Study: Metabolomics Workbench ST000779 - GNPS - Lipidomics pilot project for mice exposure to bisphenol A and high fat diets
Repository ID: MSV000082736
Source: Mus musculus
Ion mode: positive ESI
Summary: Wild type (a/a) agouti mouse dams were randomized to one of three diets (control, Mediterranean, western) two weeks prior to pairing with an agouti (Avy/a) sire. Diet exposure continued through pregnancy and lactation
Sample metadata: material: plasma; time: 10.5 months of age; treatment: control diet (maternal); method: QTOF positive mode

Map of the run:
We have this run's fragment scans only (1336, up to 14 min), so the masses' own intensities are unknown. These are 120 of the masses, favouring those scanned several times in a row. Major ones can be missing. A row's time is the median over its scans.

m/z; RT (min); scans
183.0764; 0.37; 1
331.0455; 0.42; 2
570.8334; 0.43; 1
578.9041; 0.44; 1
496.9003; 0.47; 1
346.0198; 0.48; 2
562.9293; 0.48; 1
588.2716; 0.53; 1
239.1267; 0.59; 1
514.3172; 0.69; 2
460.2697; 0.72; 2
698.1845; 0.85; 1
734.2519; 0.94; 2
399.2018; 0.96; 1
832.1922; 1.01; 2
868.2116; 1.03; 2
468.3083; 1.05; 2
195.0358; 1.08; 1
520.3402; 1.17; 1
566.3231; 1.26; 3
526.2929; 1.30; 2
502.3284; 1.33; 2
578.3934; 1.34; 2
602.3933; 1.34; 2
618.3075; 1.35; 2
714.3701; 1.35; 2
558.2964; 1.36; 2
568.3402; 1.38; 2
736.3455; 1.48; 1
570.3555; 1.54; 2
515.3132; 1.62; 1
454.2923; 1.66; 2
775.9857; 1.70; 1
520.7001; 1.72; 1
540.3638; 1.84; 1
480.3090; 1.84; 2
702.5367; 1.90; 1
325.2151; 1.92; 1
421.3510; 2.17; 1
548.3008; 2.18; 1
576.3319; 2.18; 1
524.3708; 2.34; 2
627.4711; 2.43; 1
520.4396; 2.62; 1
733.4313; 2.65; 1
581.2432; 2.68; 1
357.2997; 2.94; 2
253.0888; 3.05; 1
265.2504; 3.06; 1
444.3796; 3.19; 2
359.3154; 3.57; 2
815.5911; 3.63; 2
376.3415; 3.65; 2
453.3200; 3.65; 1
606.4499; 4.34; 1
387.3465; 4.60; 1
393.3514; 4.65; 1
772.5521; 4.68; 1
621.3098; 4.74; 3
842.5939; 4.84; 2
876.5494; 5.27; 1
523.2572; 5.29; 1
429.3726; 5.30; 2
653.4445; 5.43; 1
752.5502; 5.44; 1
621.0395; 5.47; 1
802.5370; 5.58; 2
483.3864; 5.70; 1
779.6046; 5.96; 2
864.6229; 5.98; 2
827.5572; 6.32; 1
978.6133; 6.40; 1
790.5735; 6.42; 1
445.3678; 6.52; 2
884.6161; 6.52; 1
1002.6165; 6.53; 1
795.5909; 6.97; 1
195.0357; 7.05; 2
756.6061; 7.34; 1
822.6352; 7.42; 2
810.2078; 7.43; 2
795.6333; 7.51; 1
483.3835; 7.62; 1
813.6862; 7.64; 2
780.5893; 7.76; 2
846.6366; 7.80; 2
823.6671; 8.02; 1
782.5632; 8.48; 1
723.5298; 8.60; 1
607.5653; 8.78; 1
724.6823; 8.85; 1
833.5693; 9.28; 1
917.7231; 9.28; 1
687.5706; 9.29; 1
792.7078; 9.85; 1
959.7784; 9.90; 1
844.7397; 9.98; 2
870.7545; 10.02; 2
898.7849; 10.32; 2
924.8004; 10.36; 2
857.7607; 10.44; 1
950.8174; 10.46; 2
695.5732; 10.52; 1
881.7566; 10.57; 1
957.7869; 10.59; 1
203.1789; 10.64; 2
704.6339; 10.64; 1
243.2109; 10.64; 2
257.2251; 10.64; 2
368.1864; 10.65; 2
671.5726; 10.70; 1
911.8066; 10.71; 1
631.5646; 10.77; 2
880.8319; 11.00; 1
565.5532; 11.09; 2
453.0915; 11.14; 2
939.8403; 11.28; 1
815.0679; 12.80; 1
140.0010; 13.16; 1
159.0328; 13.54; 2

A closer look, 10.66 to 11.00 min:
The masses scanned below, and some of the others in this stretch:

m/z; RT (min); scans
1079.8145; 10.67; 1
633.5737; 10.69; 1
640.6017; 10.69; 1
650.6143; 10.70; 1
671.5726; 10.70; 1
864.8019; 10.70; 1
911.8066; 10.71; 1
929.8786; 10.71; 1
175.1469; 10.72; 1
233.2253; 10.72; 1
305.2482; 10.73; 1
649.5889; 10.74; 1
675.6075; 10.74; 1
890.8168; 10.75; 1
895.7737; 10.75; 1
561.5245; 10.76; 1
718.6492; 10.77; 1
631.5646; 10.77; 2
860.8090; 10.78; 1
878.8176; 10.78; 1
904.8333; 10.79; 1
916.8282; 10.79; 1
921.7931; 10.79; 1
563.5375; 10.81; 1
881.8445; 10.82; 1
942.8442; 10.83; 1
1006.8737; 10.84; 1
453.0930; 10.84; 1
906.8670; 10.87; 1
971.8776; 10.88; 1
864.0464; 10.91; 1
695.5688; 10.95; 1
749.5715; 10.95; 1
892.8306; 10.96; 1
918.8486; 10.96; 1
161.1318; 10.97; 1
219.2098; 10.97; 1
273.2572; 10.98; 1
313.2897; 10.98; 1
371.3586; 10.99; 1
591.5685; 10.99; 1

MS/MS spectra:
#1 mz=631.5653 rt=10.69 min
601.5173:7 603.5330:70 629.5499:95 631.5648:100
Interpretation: Ion formula probably C39H76NaO4+.

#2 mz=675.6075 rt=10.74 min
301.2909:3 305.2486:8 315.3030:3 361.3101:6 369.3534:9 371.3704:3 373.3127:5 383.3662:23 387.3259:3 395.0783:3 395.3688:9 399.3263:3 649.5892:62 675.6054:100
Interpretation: Ion formula probably C47H79O2+.

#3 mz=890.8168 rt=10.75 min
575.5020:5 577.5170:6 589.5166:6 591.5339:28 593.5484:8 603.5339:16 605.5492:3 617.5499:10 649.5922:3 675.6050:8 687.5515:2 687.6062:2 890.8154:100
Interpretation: Lipid: TG 53:2 (C56H104O6, [M+NH4]+).
Fragment ions: m/z 575.5020 C37H67O4+ | m/z 591.5339 C38H71O4+ | m/z 603.5339 C39H71O4+ | m/z 605.5492 C39H73O4+ | m/z 617.5499 C40H73O4+ | m/z 890.8154 C56H108NO6+ (precursor)

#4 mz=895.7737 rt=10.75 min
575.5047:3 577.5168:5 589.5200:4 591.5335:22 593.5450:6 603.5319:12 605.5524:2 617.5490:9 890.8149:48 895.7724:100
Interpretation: Comes out with scan 3, and together they fit one molecule, C56H104O6, as [M+NH4]+ there and [M+Na]+ here. That would make the ion C56H104NaO6+.

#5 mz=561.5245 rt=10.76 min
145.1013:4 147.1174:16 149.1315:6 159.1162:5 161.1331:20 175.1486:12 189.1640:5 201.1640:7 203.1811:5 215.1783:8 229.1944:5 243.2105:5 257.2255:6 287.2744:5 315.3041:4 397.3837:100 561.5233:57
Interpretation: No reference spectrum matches. Ranked ion formulas (unconfirmed): C37H69O3+, score 0.40. Fragments with one fitting formula: 161.1331 C12H17+, 147.1174 C11H15+.

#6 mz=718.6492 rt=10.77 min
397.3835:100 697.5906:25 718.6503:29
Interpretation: [M+NH4]+ of C49H80O2; a weak lead is SE 29:1/20:4, CCC=CCC=CCC=CCC=CCCCCCCC(=O)OC1CCC2(C)C(=CCC3C2CCC2(C)C(C(C)CCC(CC)C(C)C)CCC32)C1 or something close to it. Confidence 0.60. Class: Steroids and steroid derivatives.
Fragment ions: m/z 397.3835 C29H49+ | m/z 718.6503 C49H84NO2+ (precursor)

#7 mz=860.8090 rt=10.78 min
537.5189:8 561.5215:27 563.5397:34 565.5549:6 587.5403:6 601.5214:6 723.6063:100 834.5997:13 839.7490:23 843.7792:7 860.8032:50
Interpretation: Composition C55H106NO5+; not identified further. This scan alone may not settle the call. Much of the strong signal is not assigned to this ion.

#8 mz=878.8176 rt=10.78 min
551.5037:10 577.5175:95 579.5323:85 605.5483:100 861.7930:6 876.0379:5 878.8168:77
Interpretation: Lipid: TG 52:1 (C55H104O6, [M+NH4]+).
Fragment ions: m/z 551.5037 C35H67O4+ | m/z 861.7930 C55H105O6+ loss of NH3 | m/z 878.8168 C55H108NO6+ (precursor)

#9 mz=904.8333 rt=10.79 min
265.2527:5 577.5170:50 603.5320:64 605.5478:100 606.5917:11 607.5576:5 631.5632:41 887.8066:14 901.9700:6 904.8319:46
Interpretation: Lipid: TG 54:2 (C57H106O6, [M+NH4]+).
Fragment ions: m/z 265.2527 C18H33O+ | m/z 887.8066 C57H107O6+ loss of NH3 | m/z 904.8319 C57H110NO6+ (precursor)

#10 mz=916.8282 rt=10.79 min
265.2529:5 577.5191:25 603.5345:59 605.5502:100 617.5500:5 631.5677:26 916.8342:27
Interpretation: [M+NH4]+ of TG 55:3, C58H106O6 (rule-based lipid annotation). Sum composition; the individual chains are not resolved.
Fragment ions: m/z 265.2529 C18H33O+ | m/z 577.5191 C37H69O4+ | m/z 603.5345 C39H71O4+ | m/z 605.5502 C39H73O4+ | m/z 617.5500 C40H73O4+ | m/z 631.5677 C41H75O4+ | m/z 916.8342 C58H110NO6+ (precursor)

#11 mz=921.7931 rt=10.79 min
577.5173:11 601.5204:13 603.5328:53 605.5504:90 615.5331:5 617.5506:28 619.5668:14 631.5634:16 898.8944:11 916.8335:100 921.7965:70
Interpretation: Ion formula probably C58H106NaO6+. Confidence 0.73.
Fragment ions: m/z 577.5173 C35H70NaO4+ | m/z 603.5328 C37H72NaO4+ | m/z 615.5331 C38H72NaO4+ | m/z 631.5634 C39H76NaO4+ | m/z 921.7965 C58H106NaO6+ (precursor)

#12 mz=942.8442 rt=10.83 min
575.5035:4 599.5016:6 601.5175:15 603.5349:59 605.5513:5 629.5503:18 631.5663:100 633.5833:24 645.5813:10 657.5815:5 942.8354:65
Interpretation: triacylglycerol; TG 57:4; C60H108O6; [M+NH4]+.
Fragment ions: m/z 575.5035 C37H67O4+ | m/z 601.5175 C39H69O4+ | m/z 603.5349 C39H71O4+ | m/z 605.5513 C39H73O4+ | m/z 629.5503 C41H73O4+ | m/z 631.5663 C41H75O4+ | m/z 633.5833 C41H77O4+ | m/z 645.5813 C42H77O4+ | m/z 657.5815 C43H77O4+

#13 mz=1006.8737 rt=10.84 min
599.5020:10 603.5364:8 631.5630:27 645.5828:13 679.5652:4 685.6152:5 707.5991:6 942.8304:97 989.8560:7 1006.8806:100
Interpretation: Ion formula probably C63H117NNaO6+. This ion alone may not settle the call. Confidence 0.55.
Fragment ions: m/z 631.5630 C39H76NaO4+ | m/z 679.5652 C43H76NaO4+ | m/z 707.5991 C45H80NaO4+ | m/z 989.8560 C63H114NaO6+ loss of NH3 | m/z 1006.8806 C63H117NNaO6+ (precursor)

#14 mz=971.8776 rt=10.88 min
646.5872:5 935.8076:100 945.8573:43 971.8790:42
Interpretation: Ion formula probably C61H115N2O6+. This ion alone may not settle the call. Much of the strong signal is not assigned to this ion.

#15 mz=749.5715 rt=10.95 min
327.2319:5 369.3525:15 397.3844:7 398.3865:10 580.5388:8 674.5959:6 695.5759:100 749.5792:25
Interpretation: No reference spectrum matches. Ranked ion formulas (unconfirmed): C40H83N2O6P2+, score 0.11.

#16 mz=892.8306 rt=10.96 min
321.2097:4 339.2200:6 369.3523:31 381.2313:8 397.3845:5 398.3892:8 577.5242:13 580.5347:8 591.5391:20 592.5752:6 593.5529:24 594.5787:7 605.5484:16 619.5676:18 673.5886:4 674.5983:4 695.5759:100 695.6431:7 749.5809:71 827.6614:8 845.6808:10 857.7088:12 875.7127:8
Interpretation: [M+NH4]+ of TG 53:1, C56H106O6 (rule-based lipid annotation).
Fragment ions: m/z 369.3523 C27H45+ | m/z 397.3845 C29H49+ | m/z 580.5347 C36H70NO4+ | m/z 591.5391 C38H71O4+ | m/z 593.5529 C38H73O4+ | m/z 619.5676 C40H75O4+

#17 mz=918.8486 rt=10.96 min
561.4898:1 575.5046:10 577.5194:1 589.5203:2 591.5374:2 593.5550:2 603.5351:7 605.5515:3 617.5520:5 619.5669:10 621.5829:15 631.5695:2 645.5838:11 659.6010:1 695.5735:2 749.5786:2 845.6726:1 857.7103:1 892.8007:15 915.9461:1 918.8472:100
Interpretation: Lipid: TG 55:2 (C58H108O6, [M+NH4]+). Sum composition; the individual chains are not resolved.
Fragment ions: m/z 561.4898 C36H65O4+ | m/z 575.5046 C37H67O4+ | m/z 577.5194 C37H69O4+ | m/z 589.5203 C38H69O4+ | m/z 591.5374 C38H71O4+ | m/z 593.5550 C38H73O4+ | m/z 603.5351 C39H71O4+ | m/z 605.5515 C39H73O4+ | m/z 617.5520 C40H73O4+ | m/z 619.5669 C40H75O4+ | m/z 621.5829 C40H77O4+ | m/z 631.5695 C41H75O4+ | m/z 645.5838 C42H77O4+ | m/z 659.6010 C43H79O4+ | m/z 918.8472 C58H112NO6+ (precursor)

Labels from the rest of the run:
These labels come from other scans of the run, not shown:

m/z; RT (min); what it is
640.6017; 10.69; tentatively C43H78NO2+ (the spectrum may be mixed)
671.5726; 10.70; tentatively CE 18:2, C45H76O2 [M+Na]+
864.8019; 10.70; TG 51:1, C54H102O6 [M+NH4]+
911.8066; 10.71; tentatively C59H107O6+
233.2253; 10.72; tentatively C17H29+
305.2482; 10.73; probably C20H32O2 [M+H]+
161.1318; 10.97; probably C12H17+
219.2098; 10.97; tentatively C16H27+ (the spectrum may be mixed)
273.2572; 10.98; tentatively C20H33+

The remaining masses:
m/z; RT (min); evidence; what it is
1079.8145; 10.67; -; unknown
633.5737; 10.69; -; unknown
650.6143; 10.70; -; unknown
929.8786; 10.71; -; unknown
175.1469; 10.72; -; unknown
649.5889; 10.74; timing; probably [M+H]+ of the molecule that gives 671.5726 (tentatively CE 18:2)
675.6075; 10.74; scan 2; tentatively C47H79O2+
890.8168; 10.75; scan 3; TG 53:2, C56H104O6 [M+NH4]+
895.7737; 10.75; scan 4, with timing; probably [M+Na]+ of the molecule that gives 890.8168 (TG 53:2)
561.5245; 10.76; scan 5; unknown
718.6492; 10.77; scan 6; tentatively SE 29:1/20:4 or an isomer, C49H80O2 [M+NH4]+
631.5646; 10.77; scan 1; tentatively C39H76NaO4+
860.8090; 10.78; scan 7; probably C55H106NO5+ (the spectrum may be mixed)
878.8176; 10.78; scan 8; TG 52:1, C55H104O6 [M+NH4]+
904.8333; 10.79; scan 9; TG 54:2, C57H106O6 [M+NH4]+
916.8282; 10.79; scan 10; TG 55:3, C58H106O6 [M+NH4]+
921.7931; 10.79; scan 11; tentatively C58H106NaO6+
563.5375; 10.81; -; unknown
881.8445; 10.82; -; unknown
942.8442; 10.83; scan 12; TG 57:4, C60H108O6 [M+NH4]+
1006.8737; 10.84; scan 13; tentatively C63H117NNaO6+
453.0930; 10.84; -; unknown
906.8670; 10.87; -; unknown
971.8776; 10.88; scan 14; tentatively C61H115N2O6+ (the spectrum may be mixed)
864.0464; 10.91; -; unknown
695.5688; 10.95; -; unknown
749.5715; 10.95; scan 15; unknown
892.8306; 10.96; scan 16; TG 53:1, C56H106O6 [M+NH4]+
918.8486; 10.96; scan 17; TG 55:2, C58H108O6 [M+NH4]+
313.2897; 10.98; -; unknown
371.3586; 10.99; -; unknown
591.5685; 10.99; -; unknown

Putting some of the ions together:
- At 10.70 min, 2 masses probably come from one molecule, tentatively CE 18:2 (C45H76O2): 671.5726 [M+Na]+ and 649.5889 [M+H]+.
- At 10.75 min, 2 masses probably come from one molecule, TG 53:2 (C56H104O6): 890.8168 [M+NH4]+ and 895.7737 [M+Na]+.